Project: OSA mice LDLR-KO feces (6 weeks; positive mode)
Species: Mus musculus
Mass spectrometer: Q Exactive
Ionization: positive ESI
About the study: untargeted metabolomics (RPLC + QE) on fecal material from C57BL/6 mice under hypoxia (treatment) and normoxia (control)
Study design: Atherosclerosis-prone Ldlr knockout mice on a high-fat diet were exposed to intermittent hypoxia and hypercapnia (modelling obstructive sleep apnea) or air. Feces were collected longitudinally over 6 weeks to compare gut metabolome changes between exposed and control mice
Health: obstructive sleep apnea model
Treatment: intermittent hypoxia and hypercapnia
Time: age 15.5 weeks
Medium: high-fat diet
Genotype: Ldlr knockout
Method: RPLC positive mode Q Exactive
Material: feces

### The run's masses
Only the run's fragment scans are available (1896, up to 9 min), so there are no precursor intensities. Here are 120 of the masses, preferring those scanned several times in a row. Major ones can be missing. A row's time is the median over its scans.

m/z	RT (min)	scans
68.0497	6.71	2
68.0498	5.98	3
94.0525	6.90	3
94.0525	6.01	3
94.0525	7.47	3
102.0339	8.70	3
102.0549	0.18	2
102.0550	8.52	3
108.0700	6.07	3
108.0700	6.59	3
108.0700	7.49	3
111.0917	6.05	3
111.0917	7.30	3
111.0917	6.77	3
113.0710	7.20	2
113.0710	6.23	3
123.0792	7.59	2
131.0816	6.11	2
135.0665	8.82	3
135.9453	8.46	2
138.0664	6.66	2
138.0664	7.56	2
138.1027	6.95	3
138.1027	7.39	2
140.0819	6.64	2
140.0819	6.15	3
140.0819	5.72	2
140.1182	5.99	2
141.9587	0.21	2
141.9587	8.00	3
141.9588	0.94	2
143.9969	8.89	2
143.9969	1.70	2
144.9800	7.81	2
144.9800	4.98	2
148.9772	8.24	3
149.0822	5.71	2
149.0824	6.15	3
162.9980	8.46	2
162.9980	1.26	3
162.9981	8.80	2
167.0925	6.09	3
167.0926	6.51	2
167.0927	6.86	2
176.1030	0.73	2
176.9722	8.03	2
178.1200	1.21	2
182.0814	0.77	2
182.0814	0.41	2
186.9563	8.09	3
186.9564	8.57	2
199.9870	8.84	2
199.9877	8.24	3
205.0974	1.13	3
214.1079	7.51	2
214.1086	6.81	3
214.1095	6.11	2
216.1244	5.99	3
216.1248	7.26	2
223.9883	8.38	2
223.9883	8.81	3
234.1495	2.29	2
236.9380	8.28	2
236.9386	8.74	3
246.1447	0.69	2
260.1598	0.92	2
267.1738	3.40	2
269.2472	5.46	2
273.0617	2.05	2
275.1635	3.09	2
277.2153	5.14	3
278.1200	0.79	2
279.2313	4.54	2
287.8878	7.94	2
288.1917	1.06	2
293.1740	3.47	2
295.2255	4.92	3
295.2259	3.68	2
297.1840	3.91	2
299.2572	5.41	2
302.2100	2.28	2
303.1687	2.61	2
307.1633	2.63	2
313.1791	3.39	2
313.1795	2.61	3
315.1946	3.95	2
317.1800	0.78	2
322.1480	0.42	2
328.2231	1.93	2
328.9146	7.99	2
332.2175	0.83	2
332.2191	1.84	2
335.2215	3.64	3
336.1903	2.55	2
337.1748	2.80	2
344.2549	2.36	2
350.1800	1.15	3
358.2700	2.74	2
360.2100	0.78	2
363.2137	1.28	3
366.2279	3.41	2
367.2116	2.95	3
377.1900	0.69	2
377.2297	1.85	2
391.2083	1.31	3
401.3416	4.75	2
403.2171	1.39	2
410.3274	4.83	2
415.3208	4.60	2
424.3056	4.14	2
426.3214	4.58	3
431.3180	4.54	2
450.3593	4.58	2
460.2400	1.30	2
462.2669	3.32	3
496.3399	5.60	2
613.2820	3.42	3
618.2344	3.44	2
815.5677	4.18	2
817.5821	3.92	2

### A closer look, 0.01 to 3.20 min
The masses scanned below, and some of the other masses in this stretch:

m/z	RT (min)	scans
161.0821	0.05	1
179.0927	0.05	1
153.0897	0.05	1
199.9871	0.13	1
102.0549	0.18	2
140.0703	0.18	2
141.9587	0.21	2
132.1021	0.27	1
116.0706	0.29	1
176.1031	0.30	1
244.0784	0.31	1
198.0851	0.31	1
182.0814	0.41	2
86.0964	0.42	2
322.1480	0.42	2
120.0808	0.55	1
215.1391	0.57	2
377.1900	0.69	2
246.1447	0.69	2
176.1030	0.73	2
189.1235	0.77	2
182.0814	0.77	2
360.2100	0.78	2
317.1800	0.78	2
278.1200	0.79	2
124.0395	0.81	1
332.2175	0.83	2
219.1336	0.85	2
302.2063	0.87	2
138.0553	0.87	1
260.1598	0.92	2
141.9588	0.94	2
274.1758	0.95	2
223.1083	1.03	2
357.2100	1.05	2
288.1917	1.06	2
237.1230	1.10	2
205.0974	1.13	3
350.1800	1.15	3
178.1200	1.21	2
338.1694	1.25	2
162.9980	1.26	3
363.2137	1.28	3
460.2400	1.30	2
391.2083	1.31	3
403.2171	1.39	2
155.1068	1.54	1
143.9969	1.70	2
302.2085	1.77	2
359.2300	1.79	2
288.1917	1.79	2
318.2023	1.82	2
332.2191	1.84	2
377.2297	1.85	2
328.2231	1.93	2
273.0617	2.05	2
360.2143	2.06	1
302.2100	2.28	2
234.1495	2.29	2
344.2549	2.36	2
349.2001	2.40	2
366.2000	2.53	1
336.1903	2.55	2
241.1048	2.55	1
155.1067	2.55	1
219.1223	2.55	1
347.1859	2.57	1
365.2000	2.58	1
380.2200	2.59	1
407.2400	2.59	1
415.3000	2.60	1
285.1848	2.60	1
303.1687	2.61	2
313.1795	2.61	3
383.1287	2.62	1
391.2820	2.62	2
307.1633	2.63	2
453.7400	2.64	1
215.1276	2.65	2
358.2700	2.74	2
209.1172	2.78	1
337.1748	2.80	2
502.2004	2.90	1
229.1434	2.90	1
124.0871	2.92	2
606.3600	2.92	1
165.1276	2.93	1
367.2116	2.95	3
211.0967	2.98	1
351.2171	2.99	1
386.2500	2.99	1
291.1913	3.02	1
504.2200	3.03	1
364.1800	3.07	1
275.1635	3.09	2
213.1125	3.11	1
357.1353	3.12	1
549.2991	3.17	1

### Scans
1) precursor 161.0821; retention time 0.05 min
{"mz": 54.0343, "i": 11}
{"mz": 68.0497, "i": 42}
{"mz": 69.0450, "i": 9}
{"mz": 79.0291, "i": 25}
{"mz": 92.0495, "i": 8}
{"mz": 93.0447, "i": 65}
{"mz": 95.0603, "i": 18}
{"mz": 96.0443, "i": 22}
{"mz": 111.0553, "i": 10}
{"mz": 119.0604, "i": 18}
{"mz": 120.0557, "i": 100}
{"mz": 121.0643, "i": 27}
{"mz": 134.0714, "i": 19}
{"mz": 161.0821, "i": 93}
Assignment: Composition C8H9N4+; not identified further.
Assigned peaks: m/z 161.0821 C8H9N4+ precursor; m/z 134.0714 C7H8N3+ (HCN lost); m/z 121.0643 C6H7N3+•; m/z 120.0557 C6H6N3+ (C2H3N lost); m/z 119.0604 C7H7N2+ (CH2N2 lost); m/z 95.0603 C5H7N2+ (C3H2N2 lost); m/z 93.0447 C5H5N2+ (C3H4N2 lost); m/z 92.0495 C6H6N+ (C2H3N3 lost); m/z 79.0291 C4H3N2+ (C4H6N2 lost); m/z 69.0450 C3H5N2+ (C5H4N2 lost); m/z 68.0497 C4H6N+ (C4H3N3 lost); m/z 54.0343 C3H4N+

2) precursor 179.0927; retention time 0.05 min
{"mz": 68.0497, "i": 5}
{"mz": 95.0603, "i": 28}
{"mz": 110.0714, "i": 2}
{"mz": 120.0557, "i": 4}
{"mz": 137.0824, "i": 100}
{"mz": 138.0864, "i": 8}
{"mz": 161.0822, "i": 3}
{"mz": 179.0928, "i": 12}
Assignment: Composition C8H11N4O+; not identified further.
Assigned peaks: m/z 179.0928 C8H11N4O+ precursor; m/z 137.0824 C6H9N4+ (C2H2O lost); m/z 95.0603 C5H7N2+ (C3H4N2O lost); m/z 68.0497 C4H6N+

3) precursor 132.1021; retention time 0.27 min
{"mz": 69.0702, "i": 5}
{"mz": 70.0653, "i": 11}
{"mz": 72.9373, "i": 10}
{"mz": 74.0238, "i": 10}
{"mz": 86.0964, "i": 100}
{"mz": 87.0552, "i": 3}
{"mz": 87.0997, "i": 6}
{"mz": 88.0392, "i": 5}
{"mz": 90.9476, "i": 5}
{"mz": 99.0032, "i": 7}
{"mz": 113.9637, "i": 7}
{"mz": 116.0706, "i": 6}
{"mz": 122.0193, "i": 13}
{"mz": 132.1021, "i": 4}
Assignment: Composition C6H14NO2+; not identified further. Possibly formed in the source.
Assigned peaks: m/z 132.1021 C6H14NO2+ precursor; m/z 116.0706 C5H10NO2+ (CH4 lost); m/z 88.0392 C3H6NO2+ (C3H8 lost); m/z 86.0964 C5H12N+ (CH2O2 lost); m/z 74.0238 C2H4NO2+ (C4H10 lost); m/z 70.0653 C4H8N+ (C2H6O2 lost); m/z 69.0702 C5H9+ (CH5NO2 lost)

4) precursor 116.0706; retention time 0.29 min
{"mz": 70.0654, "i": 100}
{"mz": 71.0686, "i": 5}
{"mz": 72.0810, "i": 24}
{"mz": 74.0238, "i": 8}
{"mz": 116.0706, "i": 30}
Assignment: Composition C5H10NO2+; not identified further. Class: Carboxylic acids and derivatives. Possibly formed in the source.
Assigned peaks: m/z 116.0706 C5H10NO2+ precursor; m/z 74.0238 C2H4NO2+ (C3H6 lost); m/z 72.0810 C4H10N+ (CO2 lost); m/z 70.0654 C4H8N+ (CH2O2 lost)

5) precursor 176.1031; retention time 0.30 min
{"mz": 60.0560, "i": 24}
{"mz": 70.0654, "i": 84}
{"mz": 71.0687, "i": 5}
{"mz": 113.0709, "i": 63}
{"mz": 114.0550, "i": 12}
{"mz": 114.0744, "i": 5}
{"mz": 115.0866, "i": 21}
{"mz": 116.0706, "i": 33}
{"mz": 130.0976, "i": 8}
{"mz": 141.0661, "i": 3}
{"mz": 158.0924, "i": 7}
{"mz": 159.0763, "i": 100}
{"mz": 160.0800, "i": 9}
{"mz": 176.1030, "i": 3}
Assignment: Level 2: Citrulline | C6H13N3O3 | [M+H]+ | NC(=O)NCCCC(N)C(=O)O.
Assigned peaks: m/z 176.1030 C6H14N3O3+ precursor; m/z 159.0763 C6H11N2O3+ (NH3 lost); m/z 141.0661 C6H9N2O2+ (H2O + NH3 lost); m/z 130.0976 C5H12N3O+ (CH2O2 lost); m/z 116.0706 C5H10NO2+ (*CCCC(N)C(=O)O); m/z 115.0866 C5H11N2O+ (CH3NO2 lost); m/z 114.0550 C5H8NO2+ (CH6N2O lost); m/z 113.0709 C5H9N2O+ (CH5NO2 lost); m/z 70.0654 C4H8N+

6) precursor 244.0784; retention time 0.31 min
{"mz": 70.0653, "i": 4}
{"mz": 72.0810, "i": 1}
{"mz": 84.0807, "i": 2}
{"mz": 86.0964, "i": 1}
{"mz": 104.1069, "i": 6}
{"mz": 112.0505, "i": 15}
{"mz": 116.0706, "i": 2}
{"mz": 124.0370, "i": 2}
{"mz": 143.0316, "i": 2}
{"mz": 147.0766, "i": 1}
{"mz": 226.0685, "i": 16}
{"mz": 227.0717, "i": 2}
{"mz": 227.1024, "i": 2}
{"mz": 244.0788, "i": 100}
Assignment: C8H15NNaO6+; most likely C8H15NO6 as [M+Na]+. No structure assigned.
Ranked candidates for C8H15NO6 [M+Na]+: 0.09 C=C(O)NC1C(O)OC(CO)C(O)C1O; 0.04 N-Acetyl-D-Mannosamine, CC(=O)NC(C=O)C(O)C(O)C(O)CO; 0.87 not listed
Assigned peaks: m/z 244.0788 C8H15NNaO6+ precursor; m/z 226.0685 C8H13NNaO5+ (H2O lost); m/z 143.0316 C4H8NaO4+; m/z 124.0370 C4H7NNaO2+; m/z 116.0706 C5H10NO2+; m/z 104.1069 C5H14NO+; m/z 86.0964 C5H12N+; m/z 84.0807 C5H10N+; m/z 72.0810 C4H10N+; m/z 70.0653 C4H8N+

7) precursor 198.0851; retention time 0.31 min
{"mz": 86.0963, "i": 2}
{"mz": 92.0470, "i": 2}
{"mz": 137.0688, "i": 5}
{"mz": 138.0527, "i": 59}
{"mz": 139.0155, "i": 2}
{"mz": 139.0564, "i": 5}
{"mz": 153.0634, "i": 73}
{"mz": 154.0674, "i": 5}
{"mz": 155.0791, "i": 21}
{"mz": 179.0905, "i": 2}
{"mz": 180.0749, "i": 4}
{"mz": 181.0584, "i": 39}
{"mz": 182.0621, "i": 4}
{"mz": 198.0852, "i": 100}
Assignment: Comes out with scan 5, and together they fit one molecule, C6H13N3O3, as [M+H]+ there and [M+Na]+ here. [M+Na]+, C6H13N3O3, NC(=O)NCCCC(N)C(=O)O, Citrulline [level 2].
Assigned peaks: m/z 198.0852 C6H13N3NaO3+ precursor; m/z 181.0584 C6H10N2NaO3+ (NH3 lost); m/z 180.0749 C6H11N3NaO2+ (H2O lost); m/z 155.0791 C5H12N2NaO2+ (HNCO lost); m/z 153.0634 C5H10N2NaO2+ (CH3NO lost); m/z 138.0527 C5H9NNaO2+ (CH4N2O lost); m/z 137.0688 C5H10N2NaO+ (CH3NO2 lost); m/z 92.0470 C4H7NNa+

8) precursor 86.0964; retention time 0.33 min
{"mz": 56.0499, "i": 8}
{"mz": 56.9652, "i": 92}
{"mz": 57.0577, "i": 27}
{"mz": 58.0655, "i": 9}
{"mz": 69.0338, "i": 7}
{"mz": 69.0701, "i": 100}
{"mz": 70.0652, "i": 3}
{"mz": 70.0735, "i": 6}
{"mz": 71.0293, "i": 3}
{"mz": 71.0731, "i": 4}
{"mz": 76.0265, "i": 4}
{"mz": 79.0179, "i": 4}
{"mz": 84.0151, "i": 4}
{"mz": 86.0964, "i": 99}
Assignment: Composition C5H12N+; not identified further. Possibly formed in the source.
Assigned peaks: m/z 86.0964 C5H12N+ precursor; m/z 69.0701 C5H9+ (NH3 lost); m/z 58.0655 C3H8N+ (C2H4 lost); m/z 56.0499 C3H6N+ (C2H6 lost)

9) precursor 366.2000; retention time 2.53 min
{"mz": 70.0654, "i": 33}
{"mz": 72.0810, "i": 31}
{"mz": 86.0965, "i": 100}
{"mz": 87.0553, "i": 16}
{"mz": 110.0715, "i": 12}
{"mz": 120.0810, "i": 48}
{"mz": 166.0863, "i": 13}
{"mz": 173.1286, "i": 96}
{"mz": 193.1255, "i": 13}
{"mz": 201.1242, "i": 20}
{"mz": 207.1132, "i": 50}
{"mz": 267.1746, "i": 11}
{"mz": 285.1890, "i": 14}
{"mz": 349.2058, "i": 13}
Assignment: C18H28N3O5+; most likely C18H27N3O5 as [M+H]+. No structure assigned. This scan alone may not settle the call.
Assigned peaks: m/z 267.1746 C17H21N3+•; m/z 207.1132 C11H15N2O2+; m/z 201.1242 C9H17N2O3+; m/z 173.1286 C8H17N2O2+; m/z 166.0863 C9H12NO2+; m/z 120.0810 C8H10N+; m/z 110.0715 C5H8N3+; m/z 87.0553 C3H7N2O+; m/z 86.0965 C5H12N+; m/z 72.0810 C4H10N+; m/z 70.0654 C4H8N+

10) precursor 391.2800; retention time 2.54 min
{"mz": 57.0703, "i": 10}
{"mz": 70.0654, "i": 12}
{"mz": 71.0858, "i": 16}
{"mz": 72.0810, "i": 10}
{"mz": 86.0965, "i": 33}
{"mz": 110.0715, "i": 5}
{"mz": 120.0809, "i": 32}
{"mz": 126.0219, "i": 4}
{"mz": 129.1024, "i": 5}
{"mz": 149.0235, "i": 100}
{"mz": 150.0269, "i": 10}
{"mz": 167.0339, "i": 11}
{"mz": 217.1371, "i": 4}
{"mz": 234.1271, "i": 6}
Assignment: Small ions: 120.0809 C8H10N+, 86.0965 C5H12N+, 72.0810 C4H10N+, 71.0858 C5H11+, 70.0654 C4H8N+, 57.0703 C4H9+.

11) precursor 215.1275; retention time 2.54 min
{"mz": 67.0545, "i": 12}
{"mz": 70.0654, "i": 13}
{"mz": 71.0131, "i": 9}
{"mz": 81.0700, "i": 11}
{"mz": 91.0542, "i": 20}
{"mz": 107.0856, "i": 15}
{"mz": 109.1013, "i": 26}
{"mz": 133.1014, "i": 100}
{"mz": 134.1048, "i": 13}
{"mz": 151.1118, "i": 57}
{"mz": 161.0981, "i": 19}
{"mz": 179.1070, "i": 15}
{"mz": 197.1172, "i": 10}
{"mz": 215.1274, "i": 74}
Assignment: Precursor loses H2O to 197.1172, 2 H2O to 179.1070, CH2O2 + H2O to 151.1118. Small ions: 109.1013 C8H13+, 107.0856 C8H11+, 81.0700 C6H9+, 71.0131 C3H3O2+, 70.0654 C4H8N+, 67.0545 C5H7+.

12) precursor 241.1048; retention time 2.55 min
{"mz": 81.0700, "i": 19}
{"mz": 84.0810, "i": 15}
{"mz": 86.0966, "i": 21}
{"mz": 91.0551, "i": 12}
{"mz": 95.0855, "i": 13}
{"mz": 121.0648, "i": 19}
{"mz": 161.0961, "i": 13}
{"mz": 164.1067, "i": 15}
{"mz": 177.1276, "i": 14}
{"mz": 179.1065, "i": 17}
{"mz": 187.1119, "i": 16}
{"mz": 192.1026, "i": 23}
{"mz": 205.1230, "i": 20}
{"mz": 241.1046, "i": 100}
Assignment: Small ions: 95.0855 C7H11+, 91.0551 C7H7+, 86.0966 C5H12N+, 84.0810 C5H10N+, 81.0700 C6H9+.

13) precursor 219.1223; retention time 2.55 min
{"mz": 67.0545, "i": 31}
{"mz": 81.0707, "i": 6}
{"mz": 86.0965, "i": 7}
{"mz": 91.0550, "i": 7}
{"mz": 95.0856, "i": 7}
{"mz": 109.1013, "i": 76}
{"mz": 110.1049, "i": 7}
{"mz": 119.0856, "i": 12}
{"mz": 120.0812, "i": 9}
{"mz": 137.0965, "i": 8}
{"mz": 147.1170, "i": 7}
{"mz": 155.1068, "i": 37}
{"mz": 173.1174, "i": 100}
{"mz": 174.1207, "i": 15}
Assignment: Tentatively 2-Hydroxydecanedioic acid, O=C(O)CCCCCCCC(O)C(=O)O (C10H18O5, [M+H]+).
Ranked candidates for C10H18O5 [M+H]+: 0.56 2-Hydroxydecanedioic acid, O=C(O)CCCCCCCC(O)C(=O)O; 0.44 not listed
Assigned peaks: m/z 173.1174 C9H17O3+ (CH2O2 lost); m/z 155.1068 C9H15O2+ (CH2O2 + H2O lost); m/z 137.0965 C9H13O+; m/z 119.0856 C9H11+; m/z 109.1013 C8H13+; m/z 95.0856 C7H11+; m/z 91.0550 C7H7+; m/z 81.0707 C6H9+; m/z 67.0545 C5H7+

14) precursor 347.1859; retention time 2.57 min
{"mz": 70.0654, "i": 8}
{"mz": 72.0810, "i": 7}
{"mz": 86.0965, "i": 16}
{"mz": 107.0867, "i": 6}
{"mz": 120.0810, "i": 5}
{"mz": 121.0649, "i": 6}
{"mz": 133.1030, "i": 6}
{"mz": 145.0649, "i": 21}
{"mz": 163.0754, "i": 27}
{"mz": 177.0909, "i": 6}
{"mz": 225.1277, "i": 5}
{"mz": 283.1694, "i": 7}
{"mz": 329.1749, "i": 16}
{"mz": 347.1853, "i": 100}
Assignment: Precursor loses H2O to 329.1749, CH2O2 + H2O to 283.1694. Small ions: 120.0810 C8H10N+, 107.0867 C8H11+, 86.0965 C5H12N+, 72.0810 C4H10N+, 70.0654 C4H8N+.

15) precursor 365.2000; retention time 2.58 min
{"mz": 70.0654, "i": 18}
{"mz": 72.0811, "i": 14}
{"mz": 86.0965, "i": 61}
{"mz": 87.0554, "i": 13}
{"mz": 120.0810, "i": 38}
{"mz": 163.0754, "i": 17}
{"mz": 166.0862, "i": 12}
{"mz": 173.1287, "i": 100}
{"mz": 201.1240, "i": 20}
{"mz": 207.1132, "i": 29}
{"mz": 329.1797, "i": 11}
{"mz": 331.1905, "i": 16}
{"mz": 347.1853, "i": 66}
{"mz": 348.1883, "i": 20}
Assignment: Precursor loses 2 H2O to 329.1797. Small ions: 120.0810 C8H10N+, 87.0554 C3H7N2O+, 86.0965 C5H12N+, 72.0811 C4H10N+, 70.0654 C4H8N+.

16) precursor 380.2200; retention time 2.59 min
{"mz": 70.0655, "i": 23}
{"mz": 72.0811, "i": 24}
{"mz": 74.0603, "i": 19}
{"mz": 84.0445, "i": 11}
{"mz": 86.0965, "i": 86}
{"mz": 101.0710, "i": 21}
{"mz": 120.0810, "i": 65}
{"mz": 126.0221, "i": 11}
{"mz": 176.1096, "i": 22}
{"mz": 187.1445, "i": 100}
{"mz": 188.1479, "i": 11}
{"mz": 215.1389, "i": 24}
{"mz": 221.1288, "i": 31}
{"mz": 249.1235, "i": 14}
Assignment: C19H30N3O5+; most likely C19H29N3O5 as [M+H]+. No structure assigned. Class: Polypeptides.
Ranked candidates for C19H29N3O5 [M+H]+: 0.16 Thr-Phe-Ile, CCC(C)C(NC(=O)C(Cc1ccccc1)NC(=O)C(N)C(C)O)C(=O)O; 0.05 Thr-Phe-Leu, CC(C)CC(NC(=O)C(Cc1ccccc1)NC(=O)C(N)C(C)O)C(=O)O; 0.79 not listed
Assigned peaks: m/z 249.1235 C13H17N2O3+; m/z 221.1288 C12H17N2O2+; m/z 215.1389 C10H19N2O3+; m/z 187.1445 C9H19N2O2+; m/z 120.0810 C8H10N+; m/z 101.0710 C4H9N2O+; m/z 86.0965 C5H12N+; m/z 84.0445 C4H6NO+; m/z 74.0603 C3H8NO+; m/z 72.0811 C4H10N+; m/z 70.0655 C4H8N+

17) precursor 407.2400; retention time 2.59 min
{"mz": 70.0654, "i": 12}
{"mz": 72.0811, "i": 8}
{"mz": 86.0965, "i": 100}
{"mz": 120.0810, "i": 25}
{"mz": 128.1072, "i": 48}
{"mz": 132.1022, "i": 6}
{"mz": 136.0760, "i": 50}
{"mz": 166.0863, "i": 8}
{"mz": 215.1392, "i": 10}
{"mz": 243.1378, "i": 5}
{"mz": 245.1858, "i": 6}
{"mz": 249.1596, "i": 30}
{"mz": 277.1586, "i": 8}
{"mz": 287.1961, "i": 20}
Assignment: Small ions: 120.0810 C8H10N+, 86.0965 C5H12N+, 72.0811 C4H10N+, 70.0654 C4H8N+.

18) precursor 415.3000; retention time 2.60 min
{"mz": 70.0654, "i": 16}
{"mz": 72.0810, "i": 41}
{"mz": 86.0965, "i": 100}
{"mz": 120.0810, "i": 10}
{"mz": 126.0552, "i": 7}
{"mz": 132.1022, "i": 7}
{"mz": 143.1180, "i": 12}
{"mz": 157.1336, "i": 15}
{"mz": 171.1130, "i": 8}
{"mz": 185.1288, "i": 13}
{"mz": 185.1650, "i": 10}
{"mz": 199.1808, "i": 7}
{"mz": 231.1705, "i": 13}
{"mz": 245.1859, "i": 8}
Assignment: Small ions: 120.0810 C8H10N+, 86.0965 C5H12N+, 72.0810 C4H10N+, 70.0654 C4H8N+.

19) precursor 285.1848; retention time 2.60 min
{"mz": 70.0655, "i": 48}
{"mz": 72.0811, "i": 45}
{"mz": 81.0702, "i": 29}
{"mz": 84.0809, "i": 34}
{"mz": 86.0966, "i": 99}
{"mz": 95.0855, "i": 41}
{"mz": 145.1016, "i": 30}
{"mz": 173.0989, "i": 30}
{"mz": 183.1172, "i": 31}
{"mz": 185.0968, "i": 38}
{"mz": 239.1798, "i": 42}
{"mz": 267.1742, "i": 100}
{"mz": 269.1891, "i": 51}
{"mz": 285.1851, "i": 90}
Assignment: Precursor loses H2O to 267.1742, CH2O2 to 239.1798. Small ions: 145.1016 C11H13+, 95.0855 C7H11+, 86.0966 C5H12N+, 84.0809 C5H10N+, 81.0702 C6H9+, 72.0811 C4H10N+, 70.0655 C4H8N+.

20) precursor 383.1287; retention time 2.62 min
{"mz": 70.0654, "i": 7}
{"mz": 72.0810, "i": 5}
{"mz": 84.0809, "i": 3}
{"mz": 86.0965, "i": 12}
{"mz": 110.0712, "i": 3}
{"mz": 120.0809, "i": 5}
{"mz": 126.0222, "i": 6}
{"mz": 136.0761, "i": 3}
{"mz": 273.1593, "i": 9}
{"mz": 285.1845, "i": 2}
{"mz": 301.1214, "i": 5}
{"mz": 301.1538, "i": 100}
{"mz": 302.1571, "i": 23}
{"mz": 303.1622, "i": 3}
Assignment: Small ions: 120.0809 C8H10N+, 86.0965 C5H12N+, 70.0654 C4H8N+.

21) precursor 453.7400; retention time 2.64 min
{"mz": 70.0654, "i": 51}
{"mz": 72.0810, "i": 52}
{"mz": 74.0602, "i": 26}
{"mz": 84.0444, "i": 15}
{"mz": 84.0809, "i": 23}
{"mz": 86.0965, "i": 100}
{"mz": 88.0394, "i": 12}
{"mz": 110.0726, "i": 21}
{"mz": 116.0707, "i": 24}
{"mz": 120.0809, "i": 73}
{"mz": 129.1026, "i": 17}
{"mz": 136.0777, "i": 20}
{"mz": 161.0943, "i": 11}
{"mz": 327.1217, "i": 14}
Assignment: Small ions: 120.0809 C8H10N+, 116.0707 C5H10NO2+, 88.0394 C3H6NO2+, 86.0965 C5H12N+, 84.0809 C5H10N+, 84.0444 C4H6NO+, 74.0602 C3H8NO+, 72.0810 C4H10N+, 70.0654 C4H8N+.

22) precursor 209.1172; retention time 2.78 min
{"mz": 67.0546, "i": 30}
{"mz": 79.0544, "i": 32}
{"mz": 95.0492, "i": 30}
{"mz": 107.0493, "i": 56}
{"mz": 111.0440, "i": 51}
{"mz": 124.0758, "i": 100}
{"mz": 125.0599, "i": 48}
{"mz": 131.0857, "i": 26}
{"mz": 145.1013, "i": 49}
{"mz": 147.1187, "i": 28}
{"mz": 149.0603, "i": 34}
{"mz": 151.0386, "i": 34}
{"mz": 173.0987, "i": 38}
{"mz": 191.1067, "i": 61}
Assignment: Precursor loses H2O to 191.1067, CH2O2 + H2O to 145.1013. Small ions: 145.1013 C11H13+, 131.0857 C10H11+, 79.0544 C6H7+, 67.0546 C5H7+.

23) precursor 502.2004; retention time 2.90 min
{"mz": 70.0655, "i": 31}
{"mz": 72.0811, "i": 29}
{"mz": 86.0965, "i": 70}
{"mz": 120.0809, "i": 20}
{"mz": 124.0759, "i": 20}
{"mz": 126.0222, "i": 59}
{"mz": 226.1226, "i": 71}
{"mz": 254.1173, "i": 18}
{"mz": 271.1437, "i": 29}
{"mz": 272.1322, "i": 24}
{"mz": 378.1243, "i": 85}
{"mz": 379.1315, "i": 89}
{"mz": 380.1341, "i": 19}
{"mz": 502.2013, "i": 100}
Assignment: Small ions: 120.0809 C8H10N+, 86.0965 C5H12N+, 72.0811 C4H10N+, 70.0655 C4H8N+.

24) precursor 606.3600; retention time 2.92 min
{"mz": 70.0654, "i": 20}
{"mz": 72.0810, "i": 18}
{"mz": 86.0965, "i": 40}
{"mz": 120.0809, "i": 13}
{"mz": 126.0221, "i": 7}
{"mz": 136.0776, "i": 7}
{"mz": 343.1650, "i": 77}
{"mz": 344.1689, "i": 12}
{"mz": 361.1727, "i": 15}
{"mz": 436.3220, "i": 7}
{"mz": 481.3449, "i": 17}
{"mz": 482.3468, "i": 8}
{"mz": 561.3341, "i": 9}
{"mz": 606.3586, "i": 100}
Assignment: Small ions: 120.0809 C8H10N+, 86.0965 C5H12N+, 72.0810 C4H10N+, 70.0654 C4H8N+.

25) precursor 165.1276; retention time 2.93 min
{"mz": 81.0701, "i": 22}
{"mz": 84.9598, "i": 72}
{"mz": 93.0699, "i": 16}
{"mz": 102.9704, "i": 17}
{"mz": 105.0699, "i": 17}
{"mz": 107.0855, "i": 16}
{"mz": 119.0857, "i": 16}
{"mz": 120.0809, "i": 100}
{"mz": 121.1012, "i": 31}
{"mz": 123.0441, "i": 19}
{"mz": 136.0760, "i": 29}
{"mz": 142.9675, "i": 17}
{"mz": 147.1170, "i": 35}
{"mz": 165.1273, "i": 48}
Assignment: Precursor loses H2O to 147.1170, C2H6O to 119.0857. Small ions: 147.1170 C11H15+, 121.1012 C9H13+, 120.0809 C8H10N+, 119.0857 C9H11+, 107.0855 C8H11+, 105.0699 C8H9+, 93.0699 C7H9+, 81.0701 C6H9+.

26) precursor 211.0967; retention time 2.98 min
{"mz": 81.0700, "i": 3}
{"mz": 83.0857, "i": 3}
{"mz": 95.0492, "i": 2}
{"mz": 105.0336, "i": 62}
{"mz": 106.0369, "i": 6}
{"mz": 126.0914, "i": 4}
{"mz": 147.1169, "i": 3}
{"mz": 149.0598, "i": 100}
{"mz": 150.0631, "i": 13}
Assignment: Likely 2-(2-Hydroxyethoxy)ethyl benzoate, O=C(OCCOCCO)c1ccccc1 (C11H14O4, [M+H]+).
Ranked candidates for C11H14O4 [M+H]+: 0.75 2-(2-Hydroxyethoxy)ethyl benzoate, O=C(OCCOCCO)c1ccccc1; 0.25 not listed
Assigned peaks: m/z 149.0598 C9H9O2+ (*CCOC(=O)c1ccccc1); m/z 105.0336 C7H5O+ benzoyl

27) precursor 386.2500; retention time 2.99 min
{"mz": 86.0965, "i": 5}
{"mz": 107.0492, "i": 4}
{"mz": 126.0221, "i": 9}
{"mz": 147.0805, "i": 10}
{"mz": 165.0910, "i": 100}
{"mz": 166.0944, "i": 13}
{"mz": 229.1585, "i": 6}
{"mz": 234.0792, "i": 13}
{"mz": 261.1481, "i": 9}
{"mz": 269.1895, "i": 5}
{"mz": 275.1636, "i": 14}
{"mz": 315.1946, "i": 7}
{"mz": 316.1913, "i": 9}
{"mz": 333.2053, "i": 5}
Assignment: Best ion formula, uncertain: C20H36NO6+.
Assigned peaks: m/z 333.2053 C20H29O4+ (2 H2O + NH3 lost); m/z 316.1913 C19H26NO3+; m/z 315.1946 C20H27O3+; m/z 275.1636 C17H23O3+; m/z 269.1895 C19H25O+; m/z 165.0910 C10H13O2+; m/z 147.0805 C10H11O+; m/z 107.0492 C7H7O+

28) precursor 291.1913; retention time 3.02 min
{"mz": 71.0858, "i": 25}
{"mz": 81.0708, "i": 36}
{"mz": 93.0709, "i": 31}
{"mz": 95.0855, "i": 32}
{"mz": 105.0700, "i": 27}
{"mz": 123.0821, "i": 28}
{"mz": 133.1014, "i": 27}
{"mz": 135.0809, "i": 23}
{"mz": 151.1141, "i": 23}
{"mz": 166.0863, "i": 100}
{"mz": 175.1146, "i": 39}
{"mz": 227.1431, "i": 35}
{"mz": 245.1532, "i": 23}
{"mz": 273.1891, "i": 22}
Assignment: Small ions: 133.1014 C10H13+, 95.0855 C7H11+, 93.0709 C7H9+, 81.0708 C6H9+, 71.0858 C5H11+.

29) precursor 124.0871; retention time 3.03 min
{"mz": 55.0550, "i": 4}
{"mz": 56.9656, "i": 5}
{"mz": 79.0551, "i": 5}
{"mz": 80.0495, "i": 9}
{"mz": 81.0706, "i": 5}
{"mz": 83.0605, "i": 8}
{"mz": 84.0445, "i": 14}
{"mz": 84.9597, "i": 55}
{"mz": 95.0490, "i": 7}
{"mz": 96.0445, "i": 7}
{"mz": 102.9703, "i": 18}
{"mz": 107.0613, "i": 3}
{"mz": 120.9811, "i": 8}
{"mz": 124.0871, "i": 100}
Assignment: Best ion formula, uncertain: C6H10N3+. The call may need more than this one scan.

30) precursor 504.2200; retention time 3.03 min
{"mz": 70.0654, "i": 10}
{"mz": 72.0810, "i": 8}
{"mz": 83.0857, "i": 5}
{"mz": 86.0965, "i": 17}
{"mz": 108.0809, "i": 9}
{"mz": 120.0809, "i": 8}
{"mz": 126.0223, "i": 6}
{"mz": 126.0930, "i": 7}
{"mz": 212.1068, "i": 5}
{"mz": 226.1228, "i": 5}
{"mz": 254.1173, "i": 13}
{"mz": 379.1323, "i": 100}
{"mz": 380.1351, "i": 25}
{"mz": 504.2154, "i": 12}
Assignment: Small ions: 120.0809 C8H10N+, 108.0809 C7H10N+, 86.0965 C5H12N+, 83.0857 C6H11+, 72.0810 C4H10N+, 70.0654 C4H8N+.

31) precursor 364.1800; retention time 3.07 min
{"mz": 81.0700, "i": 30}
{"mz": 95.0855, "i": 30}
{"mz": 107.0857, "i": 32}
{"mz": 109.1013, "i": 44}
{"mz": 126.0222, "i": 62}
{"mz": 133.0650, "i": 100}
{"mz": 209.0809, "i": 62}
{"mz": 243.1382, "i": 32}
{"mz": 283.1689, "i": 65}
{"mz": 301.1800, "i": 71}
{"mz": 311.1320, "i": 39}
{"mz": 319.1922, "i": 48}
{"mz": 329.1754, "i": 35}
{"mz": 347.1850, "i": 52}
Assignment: Small ions: 109.1013 C8H13+, 107.0857 C8H11+, 95.0855 C7H11+, 81.0700 C6H9+.

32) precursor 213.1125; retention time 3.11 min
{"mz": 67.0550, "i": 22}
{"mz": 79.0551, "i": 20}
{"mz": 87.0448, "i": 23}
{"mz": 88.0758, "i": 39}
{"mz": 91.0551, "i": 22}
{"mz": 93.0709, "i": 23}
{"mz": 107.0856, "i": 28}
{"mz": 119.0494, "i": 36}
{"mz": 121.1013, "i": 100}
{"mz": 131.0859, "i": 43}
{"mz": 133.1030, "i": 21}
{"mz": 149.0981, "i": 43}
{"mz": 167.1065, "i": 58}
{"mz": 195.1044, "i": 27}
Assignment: Precursor loses CH2O2 to 167.1065, C6H10O4 to 67.0550. Small ions: 121.1013 C9H13+, 107.0856 C8H11+, 93.0709 C7H9+, 91.0551 C7H7+, 88.0758 C4H10NO+, 87.0448 C4H7O2+, 79.0551 C6H7+, 67.0550 C5H7+.

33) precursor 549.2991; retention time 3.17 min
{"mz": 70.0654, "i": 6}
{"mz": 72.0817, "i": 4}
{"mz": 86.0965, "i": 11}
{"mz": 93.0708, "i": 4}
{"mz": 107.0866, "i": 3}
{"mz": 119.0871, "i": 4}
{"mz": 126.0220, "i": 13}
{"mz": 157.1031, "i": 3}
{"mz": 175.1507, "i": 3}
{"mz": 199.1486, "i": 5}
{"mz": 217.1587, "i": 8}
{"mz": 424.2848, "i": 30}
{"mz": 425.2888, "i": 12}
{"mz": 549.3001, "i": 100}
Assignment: Small ions: 107.0866 C8H11+, 93.0708 C7H9+, 86.0965 C5H12N+, 72.0817 C4H10N+, 70.0654 C4H8N+.

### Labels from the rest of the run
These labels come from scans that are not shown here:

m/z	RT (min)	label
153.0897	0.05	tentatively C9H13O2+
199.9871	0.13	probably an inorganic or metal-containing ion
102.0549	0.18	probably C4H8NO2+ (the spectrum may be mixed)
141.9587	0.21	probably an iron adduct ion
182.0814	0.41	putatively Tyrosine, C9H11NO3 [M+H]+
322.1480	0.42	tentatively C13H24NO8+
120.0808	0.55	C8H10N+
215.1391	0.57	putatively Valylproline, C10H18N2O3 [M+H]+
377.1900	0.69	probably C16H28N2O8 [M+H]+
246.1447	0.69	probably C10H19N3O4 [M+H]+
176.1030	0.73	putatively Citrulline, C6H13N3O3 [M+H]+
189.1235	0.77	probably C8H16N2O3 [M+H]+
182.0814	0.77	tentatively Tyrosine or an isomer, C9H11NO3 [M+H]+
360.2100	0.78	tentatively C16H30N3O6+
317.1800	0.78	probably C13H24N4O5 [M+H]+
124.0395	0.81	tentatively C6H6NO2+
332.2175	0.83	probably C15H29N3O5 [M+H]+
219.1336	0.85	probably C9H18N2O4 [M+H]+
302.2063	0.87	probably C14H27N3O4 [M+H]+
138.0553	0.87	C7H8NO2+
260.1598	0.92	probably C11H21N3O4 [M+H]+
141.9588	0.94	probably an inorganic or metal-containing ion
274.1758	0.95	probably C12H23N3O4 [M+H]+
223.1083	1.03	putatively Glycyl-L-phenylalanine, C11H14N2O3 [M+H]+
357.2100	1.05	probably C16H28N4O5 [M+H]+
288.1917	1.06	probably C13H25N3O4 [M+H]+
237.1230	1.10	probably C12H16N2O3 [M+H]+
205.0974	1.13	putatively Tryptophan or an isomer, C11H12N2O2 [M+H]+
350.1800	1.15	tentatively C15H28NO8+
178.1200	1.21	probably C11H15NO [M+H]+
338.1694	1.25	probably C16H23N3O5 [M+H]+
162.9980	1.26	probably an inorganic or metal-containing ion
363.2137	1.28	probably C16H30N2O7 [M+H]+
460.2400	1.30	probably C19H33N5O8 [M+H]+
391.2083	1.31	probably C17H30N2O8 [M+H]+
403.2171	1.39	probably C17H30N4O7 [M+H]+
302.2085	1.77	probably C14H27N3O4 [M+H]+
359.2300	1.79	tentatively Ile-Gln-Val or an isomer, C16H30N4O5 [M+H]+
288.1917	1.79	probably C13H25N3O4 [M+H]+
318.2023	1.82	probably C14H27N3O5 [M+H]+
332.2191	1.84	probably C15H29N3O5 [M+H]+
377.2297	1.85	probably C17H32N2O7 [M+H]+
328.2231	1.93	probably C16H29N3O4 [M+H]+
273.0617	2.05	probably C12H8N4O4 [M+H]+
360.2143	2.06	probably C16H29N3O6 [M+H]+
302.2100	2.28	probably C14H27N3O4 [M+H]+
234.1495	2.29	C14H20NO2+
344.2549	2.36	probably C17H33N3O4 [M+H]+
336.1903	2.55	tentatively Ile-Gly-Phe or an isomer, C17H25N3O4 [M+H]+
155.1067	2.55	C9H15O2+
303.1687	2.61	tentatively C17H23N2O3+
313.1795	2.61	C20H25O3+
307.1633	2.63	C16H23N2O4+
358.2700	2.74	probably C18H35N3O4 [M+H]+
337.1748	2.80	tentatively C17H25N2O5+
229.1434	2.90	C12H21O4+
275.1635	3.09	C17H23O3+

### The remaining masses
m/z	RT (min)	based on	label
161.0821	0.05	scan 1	C8H9N4+
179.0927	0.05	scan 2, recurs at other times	C8H11N4O+ (perhaps background, or a peak's tail)
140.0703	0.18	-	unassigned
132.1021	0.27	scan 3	C6H14NO2+
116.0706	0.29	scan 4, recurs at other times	C5H10NO2+ (perhaps background, or a peak's tail)
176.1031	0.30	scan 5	putatively Citrulline, C6H13N3O3 [M+H]+
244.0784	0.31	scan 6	probably C8H15NO6 [M+Na]+
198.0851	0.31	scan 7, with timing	probably [M+Na]+ of the molecule that gives 176.1031 (putatively Citrulline)
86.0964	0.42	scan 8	C5H12N+
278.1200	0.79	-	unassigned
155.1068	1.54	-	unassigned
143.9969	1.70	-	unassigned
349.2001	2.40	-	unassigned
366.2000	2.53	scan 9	probably C18H27N3O5 [M+H]+
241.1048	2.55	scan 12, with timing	probably [M+Na]+ of the molecule that gives 219.1223 (tentatively 2-Hydroxydecanedioic acid)
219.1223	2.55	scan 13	tentatively 2-Hydroxydecanedioic acid, C10H18O5 [M+H]+
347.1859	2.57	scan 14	unassigned
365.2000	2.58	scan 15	unassigned
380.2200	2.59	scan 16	probably C19H29N3O5 [M+H]+
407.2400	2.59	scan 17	unassigned
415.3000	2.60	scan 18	unassigned
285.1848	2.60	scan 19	unassigned
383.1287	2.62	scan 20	unassigned
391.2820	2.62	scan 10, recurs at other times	unassigned (perhaps background, or a peak's tail)
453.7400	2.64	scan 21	unassigned
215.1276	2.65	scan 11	unassigned
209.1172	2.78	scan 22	unassigned
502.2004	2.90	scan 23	unassigned
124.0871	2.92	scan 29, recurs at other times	tentatively C6H10N3+ (perhaps background, or a peak's tail)
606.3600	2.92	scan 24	unassigned
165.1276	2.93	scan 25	unassigned
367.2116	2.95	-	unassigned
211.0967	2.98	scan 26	likely 2-(2-Hydroxyethoxy)ethyl benzoate, C11H14O4 [M+H]+, usually a lab contaminant
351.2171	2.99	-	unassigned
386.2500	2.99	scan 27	tentatively C20H36NO6+
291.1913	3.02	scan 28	unassigned
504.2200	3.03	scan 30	unassigned
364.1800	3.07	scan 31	unassigned
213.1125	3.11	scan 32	unassigned
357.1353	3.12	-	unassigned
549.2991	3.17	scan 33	unassigned

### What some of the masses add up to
- At 0.30 min, 2 masses probably come from one molecule, putatively Citrulline (C6H13N3O3): 176.1031 [M+H]+ and 198.0851 [M+Na]+.
- At 2.55 min, 2 masses probably come from one molecule, tentatively 2-Hydroxydecanedioic acid (C10H18O5): 219.1223 [M+H]+ and 241.1048 [M+Na]+.